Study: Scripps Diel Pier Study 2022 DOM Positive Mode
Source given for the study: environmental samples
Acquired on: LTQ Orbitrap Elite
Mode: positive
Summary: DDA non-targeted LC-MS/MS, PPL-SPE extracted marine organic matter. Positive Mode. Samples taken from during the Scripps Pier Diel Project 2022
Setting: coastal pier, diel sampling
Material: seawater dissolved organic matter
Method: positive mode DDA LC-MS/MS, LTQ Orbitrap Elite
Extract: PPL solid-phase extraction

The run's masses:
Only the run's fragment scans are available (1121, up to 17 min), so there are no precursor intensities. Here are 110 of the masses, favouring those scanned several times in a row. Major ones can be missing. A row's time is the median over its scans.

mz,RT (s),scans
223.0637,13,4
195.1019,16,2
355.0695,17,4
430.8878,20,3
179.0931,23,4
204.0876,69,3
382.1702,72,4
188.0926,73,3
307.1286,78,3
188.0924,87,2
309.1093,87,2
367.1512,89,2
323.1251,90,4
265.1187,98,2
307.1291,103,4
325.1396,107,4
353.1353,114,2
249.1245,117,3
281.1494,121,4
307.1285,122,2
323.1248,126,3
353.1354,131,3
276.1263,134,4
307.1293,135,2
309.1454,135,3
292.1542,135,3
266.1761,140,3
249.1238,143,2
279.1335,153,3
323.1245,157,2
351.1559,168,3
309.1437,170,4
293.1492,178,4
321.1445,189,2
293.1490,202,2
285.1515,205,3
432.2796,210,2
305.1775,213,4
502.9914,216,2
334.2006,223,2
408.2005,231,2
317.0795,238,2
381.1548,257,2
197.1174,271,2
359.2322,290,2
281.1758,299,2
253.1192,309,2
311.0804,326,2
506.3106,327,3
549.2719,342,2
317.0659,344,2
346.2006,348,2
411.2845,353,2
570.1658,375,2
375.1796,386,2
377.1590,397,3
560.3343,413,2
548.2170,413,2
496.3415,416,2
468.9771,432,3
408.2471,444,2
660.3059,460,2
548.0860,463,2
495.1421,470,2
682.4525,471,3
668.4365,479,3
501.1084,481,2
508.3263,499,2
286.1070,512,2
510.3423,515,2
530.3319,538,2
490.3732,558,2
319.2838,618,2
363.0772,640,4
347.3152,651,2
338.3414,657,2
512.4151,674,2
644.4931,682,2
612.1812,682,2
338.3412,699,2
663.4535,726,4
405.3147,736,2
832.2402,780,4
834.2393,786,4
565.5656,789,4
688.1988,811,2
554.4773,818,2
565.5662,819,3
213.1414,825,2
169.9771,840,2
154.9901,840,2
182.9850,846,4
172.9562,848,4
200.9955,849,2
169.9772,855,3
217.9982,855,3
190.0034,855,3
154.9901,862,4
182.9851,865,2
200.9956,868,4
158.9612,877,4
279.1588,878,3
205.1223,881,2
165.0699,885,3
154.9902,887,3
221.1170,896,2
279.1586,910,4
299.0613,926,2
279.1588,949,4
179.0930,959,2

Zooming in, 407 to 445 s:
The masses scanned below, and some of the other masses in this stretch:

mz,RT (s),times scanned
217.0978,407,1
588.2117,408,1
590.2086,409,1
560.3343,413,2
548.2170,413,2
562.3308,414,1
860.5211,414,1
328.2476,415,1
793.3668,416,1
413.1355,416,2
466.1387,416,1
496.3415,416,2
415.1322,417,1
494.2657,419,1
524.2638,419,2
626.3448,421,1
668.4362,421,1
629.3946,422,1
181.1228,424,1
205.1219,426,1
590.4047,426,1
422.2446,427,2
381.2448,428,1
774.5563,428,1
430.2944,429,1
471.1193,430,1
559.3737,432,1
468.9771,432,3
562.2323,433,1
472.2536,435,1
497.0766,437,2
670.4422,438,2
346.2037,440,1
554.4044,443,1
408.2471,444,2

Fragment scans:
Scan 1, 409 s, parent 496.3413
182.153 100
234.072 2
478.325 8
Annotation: Candidate ion formulas, none certain: C31H46NO4+, score 0.39. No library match.

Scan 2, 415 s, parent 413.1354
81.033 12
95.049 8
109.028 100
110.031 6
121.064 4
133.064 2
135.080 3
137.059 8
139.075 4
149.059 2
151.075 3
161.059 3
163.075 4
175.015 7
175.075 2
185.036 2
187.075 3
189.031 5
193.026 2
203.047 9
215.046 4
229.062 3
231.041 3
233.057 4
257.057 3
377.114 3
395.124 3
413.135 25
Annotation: Candidate ion formulas, none certain: C19H26O8P+, score 0.88. The first would be C19H25O8P as [M+H]+. Under C19H26O8P+: fragment formulas: 215.046 C9H12O4P+, 203.047 C8H12O4P+, 189.031 C7H10O4P+, 175.015 C6H8O4P+, 137.059 C8H9O2+, 109.028 C6H5O2+, 95.049 C6H7O+, 81.033 C5H5O+. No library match.

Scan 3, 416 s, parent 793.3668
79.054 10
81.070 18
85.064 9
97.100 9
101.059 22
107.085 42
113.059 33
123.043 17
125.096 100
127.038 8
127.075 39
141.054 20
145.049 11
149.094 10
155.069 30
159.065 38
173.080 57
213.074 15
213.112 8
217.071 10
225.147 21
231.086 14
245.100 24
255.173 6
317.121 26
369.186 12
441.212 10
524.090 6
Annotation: Low-mass fragments fit 173.080 C8H13O4+, 159.065 C7H11O4+, 155.069 C8H11O3+, 145.049 C6H9O4+, 141.054 C7H9O3+, 127.075 C7H11O2+, 127.038 C6H7O3+, 125.096 C8H13O+, 123.043 C7H7O2+, 113.059 C6H9O2+, 107.085 C8H11+, 101.059 C5H9O2+, 81.070 C6H9+, 79.054 C6H7+. No formula scored well. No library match.

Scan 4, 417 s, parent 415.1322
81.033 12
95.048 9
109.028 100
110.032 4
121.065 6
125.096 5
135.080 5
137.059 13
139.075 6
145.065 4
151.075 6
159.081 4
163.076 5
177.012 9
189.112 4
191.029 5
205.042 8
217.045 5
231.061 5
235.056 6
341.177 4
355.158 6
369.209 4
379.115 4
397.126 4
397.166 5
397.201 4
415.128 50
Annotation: Low-mass fragments fit 139.075 C8H11O2+, 137.059 C8H9O2+, 109.028 C6H5O2+, 95.048 C6H7O+, 81.033 C5H5O+. No formula scored well. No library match.

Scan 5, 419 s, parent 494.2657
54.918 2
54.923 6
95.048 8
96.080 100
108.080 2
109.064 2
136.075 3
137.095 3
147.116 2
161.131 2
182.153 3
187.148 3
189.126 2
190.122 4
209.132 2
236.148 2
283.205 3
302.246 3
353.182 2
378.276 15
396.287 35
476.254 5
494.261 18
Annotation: Mass differences fit H3PO4 to 396.287. Candidate ion formulas, none certain: C26H41NO6P+, score 0.90. The first would be C26H40NO6P as [M+H]+. Under C26H41NO6P+: peaks explained: 476.254 C26H39NO5P+, 396.287 C26H38NO2+, 96.080 C6H10N+, 95.048 C6H7O+. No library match.

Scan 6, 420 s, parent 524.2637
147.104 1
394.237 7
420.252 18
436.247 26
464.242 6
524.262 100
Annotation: Best ion formula, uncertain: C30H38NO7+. (p = 0.69).
Peak assignments:
  394.237 C25H32NO3+
  420.252 C27H34NO3+
  436.247 C27H34NO4+ loss of C3H4O3
  464.242 C28H34NO5+ loss of C2H4O2
  524.262 C30H38NO7+ precursor

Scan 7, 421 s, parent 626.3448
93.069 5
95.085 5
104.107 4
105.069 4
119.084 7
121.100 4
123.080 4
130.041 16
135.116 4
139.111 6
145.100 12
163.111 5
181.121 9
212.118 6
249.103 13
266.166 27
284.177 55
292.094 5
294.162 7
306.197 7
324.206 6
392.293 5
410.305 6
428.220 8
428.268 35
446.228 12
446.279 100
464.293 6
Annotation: Mass differences fit C6H12O6 to 446.279. Low-mass fragments fit 163.111 C11H15O+, 145.100 C11H13+, 139.111 C9H15O+, 119.084 C9H11+, 93.069 C7H9+. No formula scored well. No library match.

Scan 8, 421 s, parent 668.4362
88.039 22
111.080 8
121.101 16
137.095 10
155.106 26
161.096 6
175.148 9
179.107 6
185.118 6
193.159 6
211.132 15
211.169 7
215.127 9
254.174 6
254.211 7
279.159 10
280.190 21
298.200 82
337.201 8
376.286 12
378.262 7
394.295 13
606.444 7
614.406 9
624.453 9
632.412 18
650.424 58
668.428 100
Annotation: Mass differences fit H2O to 650.424, 2 H2O to 632.412. Candidate ion formulas, none certain: C33H64N3NaO7P+, score 0.69. The first would be C33H64N3O7P as [M+Na]+. Under C33H64N3NaO7P+: fragments: 650.424 C33H62N3NaO6P+, 254.211 C15H28NO2+, 211.169 C13H23O2+, 175.148 C13H19+, 161.096 C11H13O+, 155.106 C9H15O2+, 137.095 C9H13O+, 121.101 C9H13+, 111.080 C7H11O+, 88.039 C3H6NO2+. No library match.

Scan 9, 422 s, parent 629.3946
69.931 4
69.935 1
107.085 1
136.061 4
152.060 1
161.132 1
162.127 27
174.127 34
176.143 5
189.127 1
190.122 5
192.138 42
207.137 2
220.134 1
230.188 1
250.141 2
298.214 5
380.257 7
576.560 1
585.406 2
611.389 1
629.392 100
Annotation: Low-mass fragments fit 174.127 C12H16N+, 162.127 C11H16N+, 136.061 C5H6N5+. Candidate ion formulas, none certain: C39H53N2O5+, score 0.37. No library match.

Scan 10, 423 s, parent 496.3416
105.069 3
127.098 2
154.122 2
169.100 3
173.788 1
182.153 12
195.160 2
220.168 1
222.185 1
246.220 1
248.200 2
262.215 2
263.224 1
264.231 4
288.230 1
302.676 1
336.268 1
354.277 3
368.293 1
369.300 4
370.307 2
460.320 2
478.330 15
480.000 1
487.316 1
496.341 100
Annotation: The ion is C31H46NO4+. (p = 0.94).
Peak assignments:
  105.069 C8H9+
  154.122 C9H16NO+
  169.100 C13H13+
  182.153 C11H20NO+
  220.168 C14H22NO+
  222.185 C14H24NO+
  246.220 C17H28N+
  248.200 C16H26NO+
  262.215 C17H28NO+
  264.231 C17H30NO+
  336.268 C24H34N+
  354.277 C24H36NO+
  368.293 C25H38NO+
  369.300 C25H39NO+•
  460.320 C31H42NO2+ loss of 2 H2O
  478.330 C31H44NO3+ loss of H2O
  496.341 C31H46NO4+ precursor

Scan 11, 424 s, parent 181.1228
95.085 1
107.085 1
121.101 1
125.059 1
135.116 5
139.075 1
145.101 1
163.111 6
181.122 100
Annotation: C11H16O2, seen as [M+H]+. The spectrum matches Dihydroactinidiolide, CC1(C)CCCC2(C)OC(=O)C=C12 (MSI level 2). Stereochemistry is not determined.
Peak assignments:
  95.085 C7H11+ loss of C4H6O2
  107.085 C8H11+ loss of C3H6O2
  121.101 C9H13+ loss of C2H4O2
  125.059 C7H9O2+ loss of C4H8
  135.116 C10H15+ loss of CH2O2
  139.075 C8H11O2+ loss of C3H6
  145.101 C11H13+ loss of 2 H2O
  163.111 C11H15O+ loss of H2O
  181.122 C11H17O2+ precursor

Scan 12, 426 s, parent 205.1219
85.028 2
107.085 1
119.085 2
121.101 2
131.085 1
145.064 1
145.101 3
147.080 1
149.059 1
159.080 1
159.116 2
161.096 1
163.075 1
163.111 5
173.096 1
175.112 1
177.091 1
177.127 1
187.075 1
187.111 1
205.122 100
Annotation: The ion is C13H17O2+. (p = 1.00).
Peak assignments:
  85.028 C4H5O2+
  107.085 C8H11+ loss of C5H6O2
  119.085 C9H11+ loss of C4H6O2
  121.101 C9H13+ loss of C4H4O2
  131.085 C10H11+ loss of C3H6O2
  145.064 C10H9O+ loss of C3H8O
  145.101 C11H13+ loss of C2H4O2
  147.080 C10H11O+ loss of C3H6O
  149.059 C9H9O2+ loss of C4H8
  159.080 C11H11O+ loss of C2H6O
  159.116 C12H15+ loss of CH2O2
  161.096 C11H13O+ loss of C2H4O
  163.075 C10H11O2+ loss of C3H6
  163.111 C11H15O+ loss of C2H2O
  173.096 C12H13O+ loss of CH4O
  175.112 C12H15O+ loss of CH2O
  177.091 C11H13O2+ loss of C2H4
  177.127 C12H17O+ loss of CO
  187.111 C13H15O+ loss of H2O
  205.122 C13H17O2+ precursor

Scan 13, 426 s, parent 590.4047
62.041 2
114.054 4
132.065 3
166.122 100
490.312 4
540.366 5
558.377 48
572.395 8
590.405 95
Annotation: The ion is C34H56NO7+. A better scan would help confirm this. (p = 0.94).
Peak assignments:
  166.122 C10H16NO+
  540.366 C33H50NO5+
  558.377 C33H52NO6+ loss of CH4O
  590.405 C34H56NO7+ precursor

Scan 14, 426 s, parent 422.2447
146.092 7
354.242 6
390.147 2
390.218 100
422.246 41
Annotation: Mass differences fit CH4O to 390.218. Low-mass fragments fit 146.092 C5H12N3O2+. No formula scored well. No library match.

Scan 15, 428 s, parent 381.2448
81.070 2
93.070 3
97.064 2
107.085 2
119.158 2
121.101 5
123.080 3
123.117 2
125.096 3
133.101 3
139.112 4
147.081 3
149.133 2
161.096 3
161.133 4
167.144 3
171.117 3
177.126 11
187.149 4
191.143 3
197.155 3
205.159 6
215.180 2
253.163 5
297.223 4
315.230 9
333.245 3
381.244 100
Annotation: Low-mass fragments fit 133.101 C10H13+, 123.117 C9H15+, 123.080 C8H11O+, 107.085 C8H11+, 97.064 C6H9O+, 93.070 C7H9+, 81.070 C6H9+. No formula scored well. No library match.

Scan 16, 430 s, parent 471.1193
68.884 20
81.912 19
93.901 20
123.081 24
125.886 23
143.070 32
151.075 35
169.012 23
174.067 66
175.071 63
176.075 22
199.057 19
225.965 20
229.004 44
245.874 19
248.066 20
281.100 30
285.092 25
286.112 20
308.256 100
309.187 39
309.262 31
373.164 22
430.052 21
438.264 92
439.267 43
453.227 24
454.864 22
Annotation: Low-mass fragments fit 151.075 C9H11O2+, 143.070 C7H11O3+. No formula scored well. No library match.

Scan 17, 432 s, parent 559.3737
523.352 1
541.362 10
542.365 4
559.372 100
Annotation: Best ion formula, uncertain: C32H51N2O6+. (p = 0.57).
Ranked candidates for C32H50N2O6 [M+H]+:
  CC1CC(C)CC(C)C(O)C(C#N)=CC=CCC(C2CCCC2C(=O)N2CCOCC2)OC(=O)CC(O)C(C)C1 0.12
  CC1(C)CC(C(CC(=O)O)NC(=O)CON=C2C=C3CCC4C(CCC5(C)C4CCC5(C)O)C3(C)CC2)CCO1 0.04
  other 0.84
Peak assignments:
  523.352 C32H47N2O4+ loss of 2 H2O
  541.362 C32H49N2O5+ loss of H2O
  559.372 C32H51N2O6+ precursor

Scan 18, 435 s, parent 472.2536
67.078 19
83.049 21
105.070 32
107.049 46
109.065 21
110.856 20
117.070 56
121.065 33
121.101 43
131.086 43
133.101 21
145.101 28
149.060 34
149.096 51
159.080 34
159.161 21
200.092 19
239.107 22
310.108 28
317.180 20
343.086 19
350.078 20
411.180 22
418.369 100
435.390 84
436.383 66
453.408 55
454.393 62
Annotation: Low-mass fragments fit 145.101 C11H13+, 133.101 C10H13+, 121.101 C9H13+, 117.070 C9H9+, 109.065 C7H9O+, 107.049 C7H7O+, 105.070 C8H9+, 83.049 C5H7O+. No formula scored well. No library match.

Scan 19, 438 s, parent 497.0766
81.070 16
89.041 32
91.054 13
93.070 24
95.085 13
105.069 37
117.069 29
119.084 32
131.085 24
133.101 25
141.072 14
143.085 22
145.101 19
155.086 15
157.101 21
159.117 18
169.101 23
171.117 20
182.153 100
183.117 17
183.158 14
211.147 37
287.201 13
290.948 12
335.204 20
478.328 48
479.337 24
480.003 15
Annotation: Low-mass fragments fit 145.101 C11H13+, 143.085 C11H11+, 133.101 C10H13+, 131.085 C10H11+, 119.084 C9H11+, 117.069 C9H9+, 105.069 C8H9+, 95.085 C7H11+, 93.070 C7H9+, 91.054 C7H7+, 81.070 C6H9+. No formula scored well. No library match.

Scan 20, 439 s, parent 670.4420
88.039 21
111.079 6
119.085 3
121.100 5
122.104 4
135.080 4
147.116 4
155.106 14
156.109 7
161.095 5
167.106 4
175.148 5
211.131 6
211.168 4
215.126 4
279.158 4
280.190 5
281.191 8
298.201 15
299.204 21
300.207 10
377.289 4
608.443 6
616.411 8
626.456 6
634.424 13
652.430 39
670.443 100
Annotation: Mass differences fit H2O to 652.430. Low-mass fragments fit 167.106 C10H15O2+, 155.106 C9H15O2+, 147.116 C11H15+, 135.080 C9H11O+, 121.100 C9H13+, 119.085 C9H11+, 88.039 C3H6NO2+. No formula scored well. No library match.

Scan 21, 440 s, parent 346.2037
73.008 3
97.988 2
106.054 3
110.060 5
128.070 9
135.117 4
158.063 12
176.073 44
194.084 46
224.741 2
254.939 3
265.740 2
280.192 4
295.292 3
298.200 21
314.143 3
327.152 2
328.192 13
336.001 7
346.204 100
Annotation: Best ion formula, uncertain: C17H32NO4S+. (p = 0.87).
Peak assignments:
  97.988 C3NO3+
  110.060 C6H8NO+
  128.070 C6H10NO2+
  135.117 C10H15+
  158.063 C7H12NOS+
  176.073 C7H14NO2S+
  194.084 C7H16NO3S+
  280.192 C13H30NO3S+ loss of C4H2O
  298.200 C16H28NO4+ loss of CH4S
  328.192 C17H30NO3S+ loss of H2O
  346.204 C17H32NO4S+ precursor

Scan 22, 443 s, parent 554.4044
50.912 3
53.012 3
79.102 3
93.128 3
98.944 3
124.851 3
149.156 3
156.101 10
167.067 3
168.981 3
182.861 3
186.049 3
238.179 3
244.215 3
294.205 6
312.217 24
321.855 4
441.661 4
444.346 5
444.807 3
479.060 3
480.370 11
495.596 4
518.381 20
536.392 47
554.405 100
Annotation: Best ion formula, uncertain: C31H56NO7+. A better scan would help confirm this. (p = 0.80).
Peak assignments:
  156.101 C8H14NO2+
  238.179 C14H24NO2+
  294.205 C17H28NO3+
  444.346 C28H46NO3+
  518.381 C31H52NO5+ loss of 2 H2O
  536.392 C31H54NO6+ loss of H2O
  554.405 C31H56NO7+ precursor

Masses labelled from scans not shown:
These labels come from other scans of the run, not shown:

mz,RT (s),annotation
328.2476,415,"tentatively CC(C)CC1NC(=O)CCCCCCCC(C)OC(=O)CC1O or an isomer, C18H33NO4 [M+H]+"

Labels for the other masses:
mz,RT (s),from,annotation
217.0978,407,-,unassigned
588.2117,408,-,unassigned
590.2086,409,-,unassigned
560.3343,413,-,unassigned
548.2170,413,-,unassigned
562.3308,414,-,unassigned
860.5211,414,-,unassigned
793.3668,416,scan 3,unassigned
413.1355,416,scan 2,unassigned
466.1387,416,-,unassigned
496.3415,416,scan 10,C31H46NO4+
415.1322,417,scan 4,unassigned
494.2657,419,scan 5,unassigned
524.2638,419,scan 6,tentatively C30H38NO7+
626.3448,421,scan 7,unassigned
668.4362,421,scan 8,unassigned
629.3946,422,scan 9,unassigned
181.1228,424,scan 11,"putatively Dihydroactinidiolide, C11H16O2 [M+H]+"
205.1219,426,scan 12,C13H17O2+
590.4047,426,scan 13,probably C34H56NO7+
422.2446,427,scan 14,unassigned
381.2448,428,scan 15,unassigned
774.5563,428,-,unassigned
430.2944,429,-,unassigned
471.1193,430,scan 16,unassigned
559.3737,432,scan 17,tentatively C32H51N2O6+
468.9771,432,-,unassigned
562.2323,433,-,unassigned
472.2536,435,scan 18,unassigned
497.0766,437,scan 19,unassigned
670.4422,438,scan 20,unassigned
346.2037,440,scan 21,tentatively C17H32NO4S+
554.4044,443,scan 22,tentatively C31H56NO7+
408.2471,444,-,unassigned